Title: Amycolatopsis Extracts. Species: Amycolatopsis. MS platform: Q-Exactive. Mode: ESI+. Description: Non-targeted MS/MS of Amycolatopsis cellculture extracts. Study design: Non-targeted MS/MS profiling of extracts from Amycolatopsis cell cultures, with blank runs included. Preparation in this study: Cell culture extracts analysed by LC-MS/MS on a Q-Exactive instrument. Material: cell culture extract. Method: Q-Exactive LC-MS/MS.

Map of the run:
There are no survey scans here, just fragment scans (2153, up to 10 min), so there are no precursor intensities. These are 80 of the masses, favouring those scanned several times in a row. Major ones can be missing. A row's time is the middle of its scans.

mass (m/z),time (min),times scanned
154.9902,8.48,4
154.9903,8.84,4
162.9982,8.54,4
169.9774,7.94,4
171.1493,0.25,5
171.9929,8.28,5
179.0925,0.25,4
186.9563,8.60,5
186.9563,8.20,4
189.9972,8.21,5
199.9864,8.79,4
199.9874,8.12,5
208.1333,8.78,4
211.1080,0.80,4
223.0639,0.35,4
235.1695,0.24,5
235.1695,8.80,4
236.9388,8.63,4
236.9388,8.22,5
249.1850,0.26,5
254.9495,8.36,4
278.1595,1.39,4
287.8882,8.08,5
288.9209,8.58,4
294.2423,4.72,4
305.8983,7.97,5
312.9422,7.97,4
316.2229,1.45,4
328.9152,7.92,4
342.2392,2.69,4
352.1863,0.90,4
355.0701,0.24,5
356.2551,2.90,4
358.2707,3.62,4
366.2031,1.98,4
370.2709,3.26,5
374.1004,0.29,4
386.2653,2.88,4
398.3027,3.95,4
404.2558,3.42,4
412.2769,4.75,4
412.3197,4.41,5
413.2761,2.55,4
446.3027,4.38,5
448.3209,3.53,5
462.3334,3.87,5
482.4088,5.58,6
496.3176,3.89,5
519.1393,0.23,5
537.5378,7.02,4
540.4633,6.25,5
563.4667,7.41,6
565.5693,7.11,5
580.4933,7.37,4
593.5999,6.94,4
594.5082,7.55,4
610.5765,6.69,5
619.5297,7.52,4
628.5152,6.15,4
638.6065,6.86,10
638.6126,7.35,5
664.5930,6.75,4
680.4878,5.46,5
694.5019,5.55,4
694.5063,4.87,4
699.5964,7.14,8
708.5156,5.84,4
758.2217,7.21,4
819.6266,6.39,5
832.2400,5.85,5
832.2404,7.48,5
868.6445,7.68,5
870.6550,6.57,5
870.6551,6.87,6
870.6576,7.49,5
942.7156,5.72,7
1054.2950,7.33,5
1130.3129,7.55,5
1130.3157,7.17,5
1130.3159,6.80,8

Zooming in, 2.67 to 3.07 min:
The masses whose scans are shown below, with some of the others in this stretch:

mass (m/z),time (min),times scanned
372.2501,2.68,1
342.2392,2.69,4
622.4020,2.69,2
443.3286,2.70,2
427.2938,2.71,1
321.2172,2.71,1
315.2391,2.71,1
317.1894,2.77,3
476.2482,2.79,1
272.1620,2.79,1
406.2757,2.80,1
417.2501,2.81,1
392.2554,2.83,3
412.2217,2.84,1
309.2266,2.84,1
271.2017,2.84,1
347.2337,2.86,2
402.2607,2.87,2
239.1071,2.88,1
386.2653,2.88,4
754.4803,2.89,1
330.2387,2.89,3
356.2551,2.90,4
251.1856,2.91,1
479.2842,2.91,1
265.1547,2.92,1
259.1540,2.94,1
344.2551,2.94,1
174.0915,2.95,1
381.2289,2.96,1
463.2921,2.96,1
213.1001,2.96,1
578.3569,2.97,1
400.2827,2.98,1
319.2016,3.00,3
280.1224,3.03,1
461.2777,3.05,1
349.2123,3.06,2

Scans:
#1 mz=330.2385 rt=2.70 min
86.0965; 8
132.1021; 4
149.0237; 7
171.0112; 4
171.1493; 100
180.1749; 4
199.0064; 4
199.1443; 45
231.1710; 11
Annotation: Ion C16H32N3O4+, likely [M+H]+ of C16H31N3O4; structure open.
Annotated peaks:
- 231.1710 C11H23N2O3+
- 199.1443 C10H19N2O2+
- 171.1493 C9H19N2O+
- 149.0237 C8H5O3+
- 132.1021 C6H14NO2+
- 86.0965 C5H12N+
Structure candidates for C16H31N3O4 [M+H]+, most likely first:
- Val-Val-Ile, CCC(C)C(NC(=O)C(NC(=O)C(N)C(C)C)C(C)C)C(=O)O: 13%
- Val-Val-Leu, CC(C)CC(NC(=O)C(NC(=O)C(N)C(C)C)C(C)C)C(=O)O: 13%
- none of these: 74%

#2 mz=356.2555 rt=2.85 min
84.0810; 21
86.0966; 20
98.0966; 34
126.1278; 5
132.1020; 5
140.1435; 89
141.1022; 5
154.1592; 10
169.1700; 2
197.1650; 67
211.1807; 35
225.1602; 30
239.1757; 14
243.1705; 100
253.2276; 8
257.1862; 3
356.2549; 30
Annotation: Tentative composition C18H34N3O4+.
Annotated peaks:
- 356.2549 C18H34N3O4+ (precursor)
- 253.2276 C15H29N2O+
- 243.1705 C12H23N2O3+
- 239.1757 C13H23N2O2+
- 225.1602 C12H21N2O2+
- 211.1807 C12H23N2O+
- 197.1650 C11H21N2O+
- 154.1592 C10H20N+
- 141.1022 C7H13N2O+
- 140.1435 C9H18N+
- 132.1020 C6H14NO2+
- 126.1278 C8H16N+
- 98.0966 C6H12N+
- 86.0966 C5H12N+
- 84.0810 C5H10N+

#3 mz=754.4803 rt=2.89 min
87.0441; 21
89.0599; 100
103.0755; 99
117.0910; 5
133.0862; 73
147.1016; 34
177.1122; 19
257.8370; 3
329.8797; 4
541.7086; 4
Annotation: Ion C33H72NO17+, likely [M+NH4]+ of C33H68O17; structure open. Likely class: Organooxygen compounds.
Annotated peaks:
- 177.1122 C8H17O4+
- 147.1016 C7H15O3+
- 133.0862 C6H13O3+
- 117.0910 C6H13O2+
- 103.0755 C5H11O2+
- 89.0599 C4H9O2+
- 87.0441 C4H7O2+
Structure candidates for C33H68O17 [M+NH4]+, most likely first:
- COCCOCCOCCOCCOCCOCCOCCOCCOCCOCCOCCOCCOCCOCCOCCOCCO: 48%
- none of these: 52%

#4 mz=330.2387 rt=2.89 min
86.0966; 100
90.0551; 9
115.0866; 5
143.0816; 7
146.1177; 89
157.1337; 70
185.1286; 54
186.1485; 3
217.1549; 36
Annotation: Ion C16H32N3O4+, likely [M+H]+ of C16H31N3O4; structure open. Likely class: Polypeptides.
Annotated peaks:
- 217.1549 C10H21N2O3+
- 185.1286 C9H17N2O2+
- 157.1337 C8H17N2O+
- 146.1177 C7H16NO2+
- 143.0816 C6H11N2O2+
- 115.0866 C5H11N2O+
- 90.0551 C3H8NO2+
- 86.0966 C5H12N+

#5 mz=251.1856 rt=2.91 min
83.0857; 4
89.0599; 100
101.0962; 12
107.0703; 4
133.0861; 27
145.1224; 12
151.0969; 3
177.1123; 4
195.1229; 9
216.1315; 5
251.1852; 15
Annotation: Neutral formula C12H26O5 ([M+H]+); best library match Tetraethyleneglycol monobutyl ether, SMILES CCCCOCCOCCOCCOCCO.
Annotated peaks:
- 251.1852 C12H27O5+ (precursor)
- 195.1229 C8H19O5+ (piece *OCCOCCOCCOCCO)
- 177.1123 C8H17O4+ (piece *CCOCCOCCOCCO)
- 151.0969 C6H15O4+ (piece *OCCOCCOCCO)
- 145.1224 C8H17O2+ (piece *CCOCCOCCCC)
- 133.0861 C6H13O3+ (piece *CCOCCOCCO)
- 107.0703 C4H11O3+ (piece *OCCOCCO)
- 101.0962 C6H13O+ (piece *CCOCCCC)
- 89.0599 C4H9O2+ (piece *CCOCCO)
- 83.0857 C6H11+

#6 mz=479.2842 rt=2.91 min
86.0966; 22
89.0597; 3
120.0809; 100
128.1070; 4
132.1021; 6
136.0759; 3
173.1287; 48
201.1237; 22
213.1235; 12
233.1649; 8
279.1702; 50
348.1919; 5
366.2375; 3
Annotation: Ion C24H39N4O6+, likely [M+H]+ of C24H38N4O6; structure open. Likely class: Polypeptides.
Annotated peaks:
- 348.1919 C18H26N3O4+
- 279.1702 C15H23N2O3+
- 233.1649 C14H21N2O+
- 213.1235 C10H17N2O3+
- 201.1237 C9H17N2O3+
- 173.1287 C8H17N2O2+
- 132.1021 C6H14NO2+
- 120.0809 C8H10N+
- 86.0966 C5H12N+

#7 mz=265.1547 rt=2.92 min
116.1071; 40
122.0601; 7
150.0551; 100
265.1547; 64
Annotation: Ion C14H21N2O3+, likely [M+H]+ of C14H20N2O3; structure open.
Annotated peaks:
- 265.1547 C14H21N2O3+ (precursor)
- 150.0551 C8H8NO2+
- 122.0601 C7H8NO+
- 116.1071 C6H14NO+

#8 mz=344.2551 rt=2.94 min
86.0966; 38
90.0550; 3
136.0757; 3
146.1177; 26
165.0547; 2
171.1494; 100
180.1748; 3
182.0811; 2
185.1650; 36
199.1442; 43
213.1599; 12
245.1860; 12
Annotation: Ion C17H34N3O4+, likely [M+H]+ of C17H33N3O4; structure open. Likely class: Polypeptides.
Annotated peaks:
- 245.1860 C12H25N2O3+
- 213.1599 C11H21N2O2+
- 199.1442 C10H19N2O2+
- 185.1650 C10H21N2O+
- 171.1494 C9H19N2O+
- 146.1177 C7H16NO2+
- 86.0966 C5H12N+

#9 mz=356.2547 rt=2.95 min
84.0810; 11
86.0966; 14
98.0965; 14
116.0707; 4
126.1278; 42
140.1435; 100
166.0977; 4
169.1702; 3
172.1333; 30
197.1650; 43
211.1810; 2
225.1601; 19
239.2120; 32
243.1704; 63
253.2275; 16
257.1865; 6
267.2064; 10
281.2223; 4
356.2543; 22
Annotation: Tentative composition C18H34N3O4+.
Annotated peaks:
- 356.2543 C18H34N3O4+ (precursor)
- 281.2223 C16H29N2O2+
- 267.2064 C15H27N2O2+
- 257.1865 C13H25N2O3+
- 253.2275 C15H29N2O+
- 243.1704 C12H23N2O3+
- 239.2120 C14H27N2O+
- 225.1601 C12H21N2O2+
- 197.1650 C11H21N2O+
- 172.1333 C9H18NO2+
- 140.1435 C9H18N+
- 126.1278 C8H16N+
- 116.0707 C5H10NO2+
- 98.0965 C6H12N+
- 86.0966 C5H12N+
- 84.0810 C5H10N+

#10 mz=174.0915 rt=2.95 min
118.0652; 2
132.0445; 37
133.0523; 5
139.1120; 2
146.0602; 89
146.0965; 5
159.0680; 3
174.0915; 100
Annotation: The ion is C11H12NO+.
Annotated peaks:
- 174.0915 C11H12NO+ (precursor)
- 146.0965 C10H12N+
- 146.0602 C9H8NO+
- 132.0445 C8H6NO+

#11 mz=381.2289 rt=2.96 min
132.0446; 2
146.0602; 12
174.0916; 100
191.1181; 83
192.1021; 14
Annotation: The ion at 191.1181 would be the monomer if this is a proton-bound dimer. Ranked ion formulas (unconfirmed): C22H29N4O2+ 0.82. If right, neutral C22H28N4O2, [M+H]+. If C22H29N4O2+: fragment formulas: 192.1021 C11H14NO2+, 191.1181 C11H15N2O+, 174.0916 C11H12NO+, 146.0602 C9H8NO+. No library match.

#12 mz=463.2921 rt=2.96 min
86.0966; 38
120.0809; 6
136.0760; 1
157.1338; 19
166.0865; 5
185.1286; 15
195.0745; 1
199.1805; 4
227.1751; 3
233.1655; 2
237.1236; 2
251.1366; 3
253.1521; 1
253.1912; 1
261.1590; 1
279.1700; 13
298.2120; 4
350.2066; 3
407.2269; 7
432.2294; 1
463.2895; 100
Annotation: Ion C24H39N4O5+, likely [M+H]+ of C24H38N4O5; structure open. Likely class: Polypeptides.
Annotated peaks:
- 463.2895 C24H39N4O5+ (precursor)
- 350.2066 C18H28N3O4+
- 298.2120 C15H28N3O3+
- 279.1700 C15H23N2O3+
- 237.1236 C12H17N2O3+
- 233.1655 C14H21N2O+
- 227.1751 C12H23N2O2+
- 199.1805 C11H23N2O+
- 185.1286 C9H17N2O2+
- 166.0865 C9H12NO2+
- 157.1338 C8H17N2O+
- 120.0809 C8H10N+
- 86.0966 C5H12N+

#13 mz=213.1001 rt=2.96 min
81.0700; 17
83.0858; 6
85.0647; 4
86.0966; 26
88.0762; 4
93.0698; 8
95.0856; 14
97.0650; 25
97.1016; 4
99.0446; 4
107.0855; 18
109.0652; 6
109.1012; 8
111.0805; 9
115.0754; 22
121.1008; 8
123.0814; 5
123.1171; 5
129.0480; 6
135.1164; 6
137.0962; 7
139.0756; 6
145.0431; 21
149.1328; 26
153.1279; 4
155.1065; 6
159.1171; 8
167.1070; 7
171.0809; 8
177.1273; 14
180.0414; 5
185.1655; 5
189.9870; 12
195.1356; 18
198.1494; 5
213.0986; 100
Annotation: Fragments with one fitting formula: 121.1008 C9H13+, 109.1012 C8H13+, 109.0652 C7H9O+, 107.0855 C8H11+, 97.1016 C7H13+, 97.0650 C6H9O+, 95.0856 C7H11+, 93.0698 C7H9+, 88.0762 C4H10NO+, 86.0966 C5H12N+, 83.0858 C6H11+, 81.0700 C6H9+. No confident formula. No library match.

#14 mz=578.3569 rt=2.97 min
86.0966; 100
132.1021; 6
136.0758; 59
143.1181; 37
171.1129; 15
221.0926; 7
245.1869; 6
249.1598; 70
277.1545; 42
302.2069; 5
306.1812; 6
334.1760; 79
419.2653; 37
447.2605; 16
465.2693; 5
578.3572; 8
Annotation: Ion C29H48N5O7+, likely [M+H]+ of C29H47N5O7; structure open. Likely class: Polypeptides.
Annotated peaks:
- 578.3572 C29H48N5O7+ (precursor)
- 465.2693 C23H37N4O6+
- 447.2605 C23H35N4O5+
- 419.2653 C22H35N4O4+
- 334.1760 C17H24N3O4+
- 306.1812 C16H24N3O3+
- 302.2069 C14H28N3O4+
- 277.1545 C15H21N2O3+
- 249.1598 C14H21N2O2+
- 245.1869 C12H25N2O3+
- 221.0926 C11H13N2O3+
- 171.1129 C8H15N2O2+
- 143.1181 C7H15N2O+
- 136.0758 C8H10NO+
- 132.1021 C6H14NO2+
- 86.0966 C5H12N+

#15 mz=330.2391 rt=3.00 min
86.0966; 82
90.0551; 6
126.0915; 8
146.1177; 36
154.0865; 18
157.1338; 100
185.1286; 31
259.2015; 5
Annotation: Ion C16H32N3O4+, likely [M+H]+ of C16H31N3O4; structure open. Likely class: Polypeptides.
Annotated peaks:
- 259.2015 C13H27N2O3+
- 185.1286 C9H17N2O2+
- 157.1338 C8H17N2O+
- 154.0865 C8H12NO2+
- 146.1177 C7H16NO2+
- 126.0915 C7H12NO+
- 90.0551 C3H8NO2+
- 86.0966 C5H12N+

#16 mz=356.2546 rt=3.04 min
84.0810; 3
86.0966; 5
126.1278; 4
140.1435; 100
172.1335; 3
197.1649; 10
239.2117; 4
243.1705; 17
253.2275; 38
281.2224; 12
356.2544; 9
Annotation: Tentative composition C18H34N3O4+.
Annotated peaks:
- 356.2544 C18H34N3O4+ (precursor)
- 281.2224 C16H29N2O2+
- 253.2275 C15H29N2O+
- 243.1705 C12H23N2O3+
- 197.1649 C11H21N2O+
- 140.1435 C9H18N+
- 86.0966 C5H12N+

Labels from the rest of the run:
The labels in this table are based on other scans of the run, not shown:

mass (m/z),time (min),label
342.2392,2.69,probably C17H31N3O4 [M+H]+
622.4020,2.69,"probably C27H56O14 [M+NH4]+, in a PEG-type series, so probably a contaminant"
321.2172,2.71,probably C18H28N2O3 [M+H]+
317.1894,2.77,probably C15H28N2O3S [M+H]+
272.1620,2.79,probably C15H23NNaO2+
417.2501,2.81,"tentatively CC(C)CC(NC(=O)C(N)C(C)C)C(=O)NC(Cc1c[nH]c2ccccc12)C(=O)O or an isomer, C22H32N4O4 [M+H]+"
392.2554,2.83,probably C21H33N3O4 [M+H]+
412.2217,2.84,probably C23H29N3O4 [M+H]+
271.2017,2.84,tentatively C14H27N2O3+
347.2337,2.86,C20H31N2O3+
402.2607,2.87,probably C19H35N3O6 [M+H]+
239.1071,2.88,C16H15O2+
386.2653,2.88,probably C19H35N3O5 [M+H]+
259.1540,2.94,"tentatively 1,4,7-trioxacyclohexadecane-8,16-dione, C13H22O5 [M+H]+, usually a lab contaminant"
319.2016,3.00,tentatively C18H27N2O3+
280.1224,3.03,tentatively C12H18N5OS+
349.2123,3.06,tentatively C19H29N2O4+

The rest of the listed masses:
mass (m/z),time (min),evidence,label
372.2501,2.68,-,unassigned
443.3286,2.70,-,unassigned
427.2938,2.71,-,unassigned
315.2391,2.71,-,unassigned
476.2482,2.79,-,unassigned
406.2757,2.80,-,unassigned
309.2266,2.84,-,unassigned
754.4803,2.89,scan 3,"probably C33H68O17 [M+NH4]+, in a PEG-type series, so probably a contaminant"
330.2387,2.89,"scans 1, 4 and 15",probably C16H31N3O4 [M+H]+
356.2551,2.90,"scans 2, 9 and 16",tentatively C18H34N3O4+
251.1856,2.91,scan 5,"putatively Tetraethyleneglycol monobutyl ether, C12H26O5 [M+H]+, usually a lab contaminant"
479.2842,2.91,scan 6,probably C24H38N4O6 [M+H]+
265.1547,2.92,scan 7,probably C14H20N2O3 [M+H]+
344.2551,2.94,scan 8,probably C17H33N3O4 [M+H]+
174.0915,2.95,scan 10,C11H12NO+
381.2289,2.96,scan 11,unassigned
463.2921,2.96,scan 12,probably C24H38N4O5 [M+H]+
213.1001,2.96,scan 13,unassigned
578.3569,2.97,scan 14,probably C29H47N5O7 [M+H]+
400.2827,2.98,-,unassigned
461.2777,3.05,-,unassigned